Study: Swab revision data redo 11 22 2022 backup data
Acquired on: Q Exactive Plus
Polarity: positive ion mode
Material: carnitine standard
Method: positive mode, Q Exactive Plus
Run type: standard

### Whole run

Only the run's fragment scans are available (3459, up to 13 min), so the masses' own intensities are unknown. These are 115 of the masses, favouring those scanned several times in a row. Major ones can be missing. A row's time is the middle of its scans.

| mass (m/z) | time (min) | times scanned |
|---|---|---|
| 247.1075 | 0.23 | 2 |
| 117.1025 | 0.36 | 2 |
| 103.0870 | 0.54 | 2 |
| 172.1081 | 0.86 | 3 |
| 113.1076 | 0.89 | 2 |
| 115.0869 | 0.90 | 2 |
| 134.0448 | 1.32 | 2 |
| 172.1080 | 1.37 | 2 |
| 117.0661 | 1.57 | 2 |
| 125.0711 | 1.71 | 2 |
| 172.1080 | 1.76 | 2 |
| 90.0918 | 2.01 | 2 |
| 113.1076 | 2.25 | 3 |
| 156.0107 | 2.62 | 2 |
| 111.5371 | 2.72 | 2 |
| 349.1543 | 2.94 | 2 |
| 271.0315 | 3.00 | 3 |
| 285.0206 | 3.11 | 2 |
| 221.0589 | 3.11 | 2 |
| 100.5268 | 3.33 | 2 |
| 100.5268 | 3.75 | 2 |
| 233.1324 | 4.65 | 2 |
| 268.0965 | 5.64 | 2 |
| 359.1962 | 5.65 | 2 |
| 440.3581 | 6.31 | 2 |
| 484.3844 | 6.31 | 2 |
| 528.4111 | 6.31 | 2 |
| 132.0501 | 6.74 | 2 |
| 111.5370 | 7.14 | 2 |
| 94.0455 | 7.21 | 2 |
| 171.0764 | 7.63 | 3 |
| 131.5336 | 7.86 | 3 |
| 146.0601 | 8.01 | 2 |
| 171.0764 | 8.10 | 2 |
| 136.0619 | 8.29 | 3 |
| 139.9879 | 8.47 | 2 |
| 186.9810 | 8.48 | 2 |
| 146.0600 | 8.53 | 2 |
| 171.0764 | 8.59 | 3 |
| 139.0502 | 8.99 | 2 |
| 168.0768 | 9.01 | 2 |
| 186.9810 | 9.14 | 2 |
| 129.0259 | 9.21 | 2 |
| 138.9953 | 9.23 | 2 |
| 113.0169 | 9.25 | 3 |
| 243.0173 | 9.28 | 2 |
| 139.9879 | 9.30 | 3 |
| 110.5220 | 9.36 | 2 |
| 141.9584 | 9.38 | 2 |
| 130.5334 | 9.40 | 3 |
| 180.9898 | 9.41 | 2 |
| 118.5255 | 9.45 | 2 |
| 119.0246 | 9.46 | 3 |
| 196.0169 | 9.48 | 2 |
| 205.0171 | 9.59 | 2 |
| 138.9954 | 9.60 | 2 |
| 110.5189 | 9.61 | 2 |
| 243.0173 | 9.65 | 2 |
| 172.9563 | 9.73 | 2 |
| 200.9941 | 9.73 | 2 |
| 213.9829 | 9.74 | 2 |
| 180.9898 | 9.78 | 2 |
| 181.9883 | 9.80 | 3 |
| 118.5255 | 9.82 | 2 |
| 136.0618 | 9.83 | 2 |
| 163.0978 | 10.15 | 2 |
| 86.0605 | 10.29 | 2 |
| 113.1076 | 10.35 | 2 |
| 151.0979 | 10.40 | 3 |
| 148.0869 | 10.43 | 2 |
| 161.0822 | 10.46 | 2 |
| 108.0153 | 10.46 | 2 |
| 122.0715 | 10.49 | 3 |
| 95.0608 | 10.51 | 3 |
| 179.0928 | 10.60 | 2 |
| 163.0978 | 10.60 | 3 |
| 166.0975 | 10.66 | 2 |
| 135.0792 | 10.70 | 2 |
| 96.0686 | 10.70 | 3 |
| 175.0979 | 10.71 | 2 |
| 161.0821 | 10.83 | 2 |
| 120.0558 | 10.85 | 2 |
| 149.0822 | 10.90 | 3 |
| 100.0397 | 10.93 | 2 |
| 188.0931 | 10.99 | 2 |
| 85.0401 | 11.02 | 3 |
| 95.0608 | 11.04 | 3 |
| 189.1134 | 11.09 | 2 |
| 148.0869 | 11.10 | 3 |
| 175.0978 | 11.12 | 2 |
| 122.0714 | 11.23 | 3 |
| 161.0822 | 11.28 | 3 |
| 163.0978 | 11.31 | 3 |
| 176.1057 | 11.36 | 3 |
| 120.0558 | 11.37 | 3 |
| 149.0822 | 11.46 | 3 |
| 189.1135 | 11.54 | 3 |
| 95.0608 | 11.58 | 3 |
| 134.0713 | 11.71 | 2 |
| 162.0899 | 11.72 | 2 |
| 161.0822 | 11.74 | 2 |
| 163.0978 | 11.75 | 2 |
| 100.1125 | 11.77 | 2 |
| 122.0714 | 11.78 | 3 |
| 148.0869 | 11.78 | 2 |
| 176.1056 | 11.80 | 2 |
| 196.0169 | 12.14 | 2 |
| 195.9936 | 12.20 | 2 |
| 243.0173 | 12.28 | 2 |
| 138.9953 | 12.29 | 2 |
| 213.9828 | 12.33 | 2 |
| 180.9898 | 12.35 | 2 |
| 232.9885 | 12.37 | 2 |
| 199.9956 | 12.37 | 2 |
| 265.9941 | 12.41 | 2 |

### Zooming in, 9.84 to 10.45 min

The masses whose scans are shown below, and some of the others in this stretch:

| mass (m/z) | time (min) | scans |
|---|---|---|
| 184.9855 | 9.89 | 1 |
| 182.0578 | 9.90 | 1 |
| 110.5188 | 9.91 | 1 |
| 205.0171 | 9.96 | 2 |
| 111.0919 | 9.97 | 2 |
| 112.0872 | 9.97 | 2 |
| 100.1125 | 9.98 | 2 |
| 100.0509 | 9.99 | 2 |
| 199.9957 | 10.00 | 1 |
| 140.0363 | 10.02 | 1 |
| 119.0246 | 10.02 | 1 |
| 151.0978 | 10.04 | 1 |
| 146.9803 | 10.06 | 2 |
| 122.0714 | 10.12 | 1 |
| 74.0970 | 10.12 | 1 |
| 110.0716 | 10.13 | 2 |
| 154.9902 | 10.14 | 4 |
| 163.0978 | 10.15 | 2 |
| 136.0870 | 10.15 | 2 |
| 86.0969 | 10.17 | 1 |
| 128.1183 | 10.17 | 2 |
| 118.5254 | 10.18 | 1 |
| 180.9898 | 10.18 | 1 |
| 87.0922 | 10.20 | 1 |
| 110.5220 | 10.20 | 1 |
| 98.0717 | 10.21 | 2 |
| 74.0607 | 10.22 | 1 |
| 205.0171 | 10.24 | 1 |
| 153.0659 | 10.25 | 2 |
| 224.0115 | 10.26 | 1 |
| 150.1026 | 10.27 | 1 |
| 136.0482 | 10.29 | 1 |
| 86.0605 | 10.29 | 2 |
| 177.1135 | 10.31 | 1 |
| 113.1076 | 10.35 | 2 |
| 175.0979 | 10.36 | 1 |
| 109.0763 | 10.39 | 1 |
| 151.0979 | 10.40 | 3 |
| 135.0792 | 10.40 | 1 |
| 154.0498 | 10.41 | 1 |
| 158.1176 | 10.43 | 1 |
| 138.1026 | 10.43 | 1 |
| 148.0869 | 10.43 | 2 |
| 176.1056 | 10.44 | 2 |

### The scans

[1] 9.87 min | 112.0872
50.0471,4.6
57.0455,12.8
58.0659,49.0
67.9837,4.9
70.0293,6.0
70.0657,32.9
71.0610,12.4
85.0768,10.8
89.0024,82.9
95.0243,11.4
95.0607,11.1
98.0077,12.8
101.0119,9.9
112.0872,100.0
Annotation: C5H10N3+; most likely C5H9N3 as [M+H]+. No structure assigned.
Assigned peaks:
112.0872 precursor
95.0607 C5H7N2+ loss of NH3
85.0768 C4H9N2+ loss of HCN
71.0610 C3H7N2+ loss of C2H3N
70.0657 C4H8N+ loss of CH2N2
58.0659 C3H8N+ loss of C2H2N2
57.0455 C2H5N2+ loss of C3H5N
Possible structures for C5H9N3 [M+H]+ (probability):
4,5-dimethyl-1H-imidazol-2-amine, Cc1nc(N)[nH]c1C (18%)
3,5-dimethyl-4H-imidazol-2-imine, CC1=NC(=N)N(C)C1 (5%)
4-methyl-1,4-dihydropyrimidin-2-amine, CC1C=CNC(N)=N1 (4%)
something else (73%)

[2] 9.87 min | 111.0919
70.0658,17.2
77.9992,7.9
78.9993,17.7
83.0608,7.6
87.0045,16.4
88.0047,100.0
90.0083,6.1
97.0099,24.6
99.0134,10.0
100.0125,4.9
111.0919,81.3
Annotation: Composition C6H11N2+; not identified further. This scan alone may not settle the call.

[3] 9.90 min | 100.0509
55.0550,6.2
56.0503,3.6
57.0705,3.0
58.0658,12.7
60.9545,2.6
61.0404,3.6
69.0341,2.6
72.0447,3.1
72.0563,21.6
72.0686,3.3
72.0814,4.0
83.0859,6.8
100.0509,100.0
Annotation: C3H6N3O+; most likely C3H5N3O as [M+H]+. No structure assigned.

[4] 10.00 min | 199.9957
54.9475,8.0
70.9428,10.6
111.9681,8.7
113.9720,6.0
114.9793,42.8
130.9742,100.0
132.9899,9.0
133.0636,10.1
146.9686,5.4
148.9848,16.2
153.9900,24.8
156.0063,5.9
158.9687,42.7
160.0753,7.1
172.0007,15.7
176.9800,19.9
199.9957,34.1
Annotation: Reads as inorganic or metal-containing ion.

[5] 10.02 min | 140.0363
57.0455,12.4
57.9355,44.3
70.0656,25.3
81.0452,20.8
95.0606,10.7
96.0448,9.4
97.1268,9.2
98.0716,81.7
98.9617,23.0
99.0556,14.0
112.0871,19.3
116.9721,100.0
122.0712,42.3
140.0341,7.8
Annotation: Fragments with one fitting formula: 96.0448 C5H6NO+.

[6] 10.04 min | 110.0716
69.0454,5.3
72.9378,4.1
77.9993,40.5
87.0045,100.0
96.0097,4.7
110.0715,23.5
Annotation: C5H8N3+; most likely C5H7N3 as [M+H]+. No structure assigned. Some main peaks are unassigned, so the spectrum may be mixed.

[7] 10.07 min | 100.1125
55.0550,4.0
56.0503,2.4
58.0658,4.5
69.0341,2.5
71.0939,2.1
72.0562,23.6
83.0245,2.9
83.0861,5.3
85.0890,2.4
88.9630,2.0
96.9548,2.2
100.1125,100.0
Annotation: C6H14N+; most likely C6H13N as [M+H]+. No structure assigned.

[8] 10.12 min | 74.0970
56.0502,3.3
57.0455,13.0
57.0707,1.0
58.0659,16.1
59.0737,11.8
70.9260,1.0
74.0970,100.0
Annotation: Composition C4H12N+; not identified further.
Assigned peaks:
74.0970 precursor
58.0659 C3H8N+ loss of CH4
57.0707 C4H9+ loss of NH3

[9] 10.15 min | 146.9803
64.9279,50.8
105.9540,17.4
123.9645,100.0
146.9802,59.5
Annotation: Reads as inorganic or metal-containing ion.

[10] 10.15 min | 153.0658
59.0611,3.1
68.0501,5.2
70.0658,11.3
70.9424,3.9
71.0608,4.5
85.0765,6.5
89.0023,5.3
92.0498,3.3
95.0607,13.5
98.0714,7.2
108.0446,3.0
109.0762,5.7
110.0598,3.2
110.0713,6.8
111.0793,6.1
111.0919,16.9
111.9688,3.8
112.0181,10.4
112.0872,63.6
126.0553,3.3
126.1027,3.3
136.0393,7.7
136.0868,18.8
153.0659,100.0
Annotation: C7H9N2O2+; most likely C7H8N2O2 as [M+H]+. No structure assigned.

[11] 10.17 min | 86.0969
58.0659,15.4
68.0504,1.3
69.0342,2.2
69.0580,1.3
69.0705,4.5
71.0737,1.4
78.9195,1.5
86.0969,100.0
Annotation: C5H12N+; most likely C5H11N as [M+H]+. No structure assigned.
Assigned peaks:
86.0969 precursor
69.0705 C5H9+ loss of NH3
58.0659 C3H8N+ loss of C2H4

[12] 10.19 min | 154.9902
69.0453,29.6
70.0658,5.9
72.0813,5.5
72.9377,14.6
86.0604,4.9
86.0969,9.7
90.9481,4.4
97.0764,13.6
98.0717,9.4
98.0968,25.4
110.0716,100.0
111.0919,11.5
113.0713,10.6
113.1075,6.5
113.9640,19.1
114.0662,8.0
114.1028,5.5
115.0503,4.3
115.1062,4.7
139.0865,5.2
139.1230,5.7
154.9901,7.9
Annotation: Likely iron adduct ion: FeC4H7N2O+. This scan alone may not settle the call.

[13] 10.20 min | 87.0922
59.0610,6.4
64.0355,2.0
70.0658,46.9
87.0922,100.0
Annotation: C4H11N2+; most likely C4H10N2 as [M+H]+. No structure assigned.
Assigned peaks:
87.0922 precursor
70.0658 C4H8N+ loss of NH3
59.0610 C2H7N2+ loss of C2H4
Possible structures for C4H10N2 [M+H]+ (probability):
3-iminobutan-2-amine, CC(=N)C(C)N (37%)
2-methylcyclopropane-1,1-diamine, CC1CC1(N)N (8%)
pyrrolidin-3-amine, NC1CCNC1 (3%)
something else (52%)

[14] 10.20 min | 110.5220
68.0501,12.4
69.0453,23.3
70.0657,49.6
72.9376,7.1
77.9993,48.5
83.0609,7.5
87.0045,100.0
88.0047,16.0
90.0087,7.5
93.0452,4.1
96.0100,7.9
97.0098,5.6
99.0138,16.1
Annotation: Unknown.

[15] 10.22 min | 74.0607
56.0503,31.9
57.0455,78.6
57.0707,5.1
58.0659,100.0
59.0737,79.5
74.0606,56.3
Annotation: C3H8NO+; most likely C3H7NO as [M+H]+. No structure assigned.

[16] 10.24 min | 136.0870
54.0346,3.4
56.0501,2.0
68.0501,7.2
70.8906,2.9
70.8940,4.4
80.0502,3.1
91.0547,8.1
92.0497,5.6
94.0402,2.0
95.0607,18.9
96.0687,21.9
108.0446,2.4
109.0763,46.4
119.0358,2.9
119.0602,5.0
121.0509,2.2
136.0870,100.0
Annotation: Composition C7H10N3+; not identified further.
Assigned peaks:
136.0870 precursor
119.0602 C7H7N2+ loss of NH3
109.0763 C6H9N2+ loss of HCN
95.0607 C5H7N2+ loss of C2H3N
94.0402 C4H4N3+ loss of C3H6
92.0497 C6H6N+ loss of CH4N2
80.0502 C5H6N+ loss of C2H4N2
68.0501 C4H6N+ loss of C3H4N2
56.0501 C3H6N+ loss of C4H4N2
54.0346 C3H4N+ loss of C4H6N2

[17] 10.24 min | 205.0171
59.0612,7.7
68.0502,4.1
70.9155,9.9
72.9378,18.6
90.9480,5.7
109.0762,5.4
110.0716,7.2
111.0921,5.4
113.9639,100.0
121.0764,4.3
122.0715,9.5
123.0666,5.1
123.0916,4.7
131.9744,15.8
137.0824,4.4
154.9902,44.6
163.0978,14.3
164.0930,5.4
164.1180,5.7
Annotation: Reads as inorganic or metal-containing ion.

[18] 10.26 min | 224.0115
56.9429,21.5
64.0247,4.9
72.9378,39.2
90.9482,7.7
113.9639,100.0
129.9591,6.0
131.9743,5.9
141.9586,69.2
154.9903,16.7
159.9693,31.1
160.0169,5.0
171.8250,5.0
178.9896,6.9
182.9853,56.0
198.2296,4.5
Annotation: Reads as inorganic or metal-containing ion.

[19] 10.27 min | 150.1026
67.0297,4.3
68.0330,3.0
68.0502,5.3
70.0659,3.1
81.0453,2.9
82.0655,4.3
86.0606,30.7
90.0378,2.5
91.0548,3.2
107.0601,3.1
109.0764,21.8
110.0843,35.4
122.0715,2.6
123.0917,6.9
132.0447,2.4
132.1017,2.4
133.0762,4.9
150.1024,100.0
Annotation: Composition C8H12N3+; not identified further.
Assigned peaks:
150.1024 precursor
133.0762 C8H9N2+ loss of NH3
123.0917 C7H11N2+ loss of HCN
122.0715 C6H8N3+ loss of C2H4
109.0764 C6H9N2+ loss of C2H3N
107.0601 C6H7N2+ loss of C2H5N
91.0548 C7H7+ loss of CH5N3
82.0655 C5H8N+ loss of C3H4N2
81.0453 C4H5N2+ loss of C4H7N
70.0659 C4H8N+ loss of C4H4N2
68.0502 C4H6N+ loss of C4H6N2
67.0297 C3H3N2+ loss of C5H9N

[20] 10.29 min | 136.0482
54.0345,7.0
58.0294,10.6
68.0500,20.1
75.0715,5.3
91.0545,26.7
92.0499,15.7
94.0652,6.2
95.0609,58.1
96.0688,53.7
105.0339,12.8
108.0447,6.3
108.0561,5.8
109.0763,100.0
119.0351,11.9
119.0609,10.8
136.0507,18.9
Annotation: Fragments with one fitting formula: 68.0500 C4H6N+, 58.0294 C2H4NO+, 54.0345 C3H4N+.

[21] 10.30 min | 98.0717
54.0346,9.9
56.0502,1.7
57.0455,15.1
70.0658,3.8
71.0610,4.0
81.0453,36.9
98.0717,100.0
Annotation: Composition C4H8N3+; not identified further.
Assigned peaks:
98.0717 precursor
81.0453 C4H5N2+ loss of NH3
71.0610 C3H7N2+ loss of HCN
57.0455 C2H5N2+ loss of C2H3N
56.0502 C3H6N+ loss of CH2N2
54.0346 C3H4N+ loss of CH4N2

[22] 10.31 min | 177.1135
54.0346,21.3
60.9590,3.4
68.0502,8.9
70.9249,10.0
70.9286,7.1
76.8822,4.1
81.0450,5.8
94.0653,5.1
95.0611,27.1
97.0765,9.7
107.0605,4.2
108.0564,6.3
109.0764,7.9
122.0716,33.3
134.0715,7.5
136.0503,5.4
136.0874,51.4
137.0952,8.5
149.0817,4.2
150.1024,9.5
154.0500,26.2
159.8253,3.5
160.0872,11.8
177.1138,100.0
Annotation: Composition C9H13N4+; not identified further.
Assigned peaks:
177.1138 precursor
160.0872 C9H10N3+ loss of NH3
150.1024 C8H12N3+ loss of HCN
149.0817 C7H9N4+ loss of C2H4
137.0952 C7H11N3+•
136.0874 C7H10N3+ loss of C2H3N
134.0715 C7H8N3+ loss of C2H5N
122.0716 C6H8N3+ loss of C3H5N
109.0764 C6H9N2+ loss of C3H4N2
108.0564 C5H6N3+ loss of C4H7N
107.0605 C6H7N2+ loss of C3H6N2
97.0765 C5H9N2+ loss of C4H4N2
95.0611 C5H7N2+ loss of C4H6N2
94.0653 C6H8N+ loss of C3H5N3
81.0450 C4H5N2+ loss of C5H8N2
68.0502 C4H6N+ loss of C5H7N3
54.0346 C3H4N+ loss of C6H9N3

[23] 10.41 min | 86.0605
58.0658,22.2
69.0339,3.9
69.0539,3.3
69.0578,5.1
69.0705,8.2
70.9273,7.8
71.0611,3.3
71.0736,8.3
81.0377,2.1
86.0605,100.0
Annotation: C4H8NO+; most likely C4H7NO as [M+H]+. No structure assigned.
Assigned peaks:
86.0605 precursor
69.0339 C4H5O+ loss of NH3
58.0658 C3H8N+ loss of CO

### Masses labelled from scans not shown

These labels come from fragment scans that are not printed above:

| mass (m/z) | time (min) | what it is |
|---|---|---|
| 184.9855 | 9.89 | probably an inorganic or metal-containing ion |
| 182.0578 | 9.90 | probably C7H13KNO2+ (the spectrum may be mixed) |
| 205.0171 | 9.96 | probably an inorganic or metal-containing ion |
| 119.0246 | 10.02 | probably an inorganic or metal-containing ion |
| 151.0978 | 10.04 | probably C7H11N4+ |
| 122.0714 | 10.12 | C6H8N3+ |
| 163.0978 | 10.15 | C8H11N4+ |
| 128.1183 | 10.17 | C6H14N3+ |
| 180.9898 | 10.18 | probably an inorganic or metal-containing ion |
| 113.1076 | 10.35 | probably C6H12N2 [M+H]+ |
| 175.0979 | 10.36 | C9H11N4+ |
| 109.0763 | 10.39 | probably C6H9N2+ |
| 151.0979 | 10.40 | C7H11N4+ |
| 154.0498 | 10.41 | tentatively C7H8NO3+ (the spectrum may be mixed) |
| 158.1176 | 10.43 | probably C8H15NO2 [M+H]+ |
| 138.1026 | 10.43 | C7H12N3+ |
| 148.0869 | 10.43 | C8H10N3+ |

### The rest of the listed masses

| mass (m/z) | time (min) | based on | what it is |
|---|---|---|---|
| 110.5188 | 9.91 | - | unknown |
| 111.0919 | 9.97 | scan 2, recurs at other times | probably C6H11N2+ (perhaps background, or a peak's tail) |
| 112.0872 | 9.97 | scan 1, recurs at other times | probably C5H9N3 [M+H]+ (perhaps background, or a peak's tail) |
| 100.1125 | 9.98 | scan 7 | probably C6H13N [M+H]+ |
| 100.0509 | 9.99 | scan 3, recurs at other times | probably C3H5N3O [M+H]+ (perhaps background, or a peak's tail) |
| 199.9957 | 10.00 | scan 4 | probably an inorganic or metal-containing ion |
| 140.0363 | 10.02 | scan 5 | unknown |
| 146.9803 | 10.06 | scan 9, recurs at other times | probably an inorganic or metal-containing ion (perhaps background, or a peak's tail) |
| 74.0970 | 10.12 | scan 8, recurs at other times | C4H12N+ (perhaps background, or a peak's tail) |
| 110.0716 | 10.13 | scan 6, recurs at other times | probably C5H7N3 [M+H]+ (the spectrum may be mixed) (perhaps background, or a peak's tail) |
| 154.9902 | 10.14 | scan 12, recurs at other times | probably an iron adduct ion (perhaps background, or a peak's tail) |
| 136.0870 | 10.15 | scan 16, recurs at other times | C7H10N3+ (perhaps background, or a peak's tail) |
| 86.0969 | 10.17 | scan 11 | probably C5H11N [M+H]+ |
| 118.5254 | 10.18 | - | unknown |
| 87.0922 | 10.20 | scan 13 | probably C4H10N2 [M+H]+ |
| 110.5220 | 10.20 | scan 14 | unknown |
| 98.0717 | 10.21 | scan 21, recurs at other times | C4H8N3+ (perhaps background, or a peak's tail) |
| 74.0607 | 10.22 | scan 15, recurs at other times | probably C3H7NO [M+H]+ (perhaps background, or a peak's tail) |
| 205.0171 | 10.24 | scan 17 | probably an inorganic or metal-containing ion |
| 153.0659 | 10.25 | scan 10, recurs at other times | probably C7H8N2O2 [M+H]+ (perhaps background, or a peak's tail) |
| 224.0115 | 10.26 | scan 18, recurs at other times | probably an inorganic or metal-containing ion (perhaps background, or a peak's tail) |
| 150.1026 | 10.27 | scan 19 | C8H12N3+ |
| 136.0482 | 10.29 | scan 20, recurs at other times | unknown (perhaps background, or a peak's tail) |
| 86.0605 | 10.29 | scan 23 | probably C4H7NO [M+H]+ |
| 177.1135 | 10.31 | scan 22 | C9H13N4+ |
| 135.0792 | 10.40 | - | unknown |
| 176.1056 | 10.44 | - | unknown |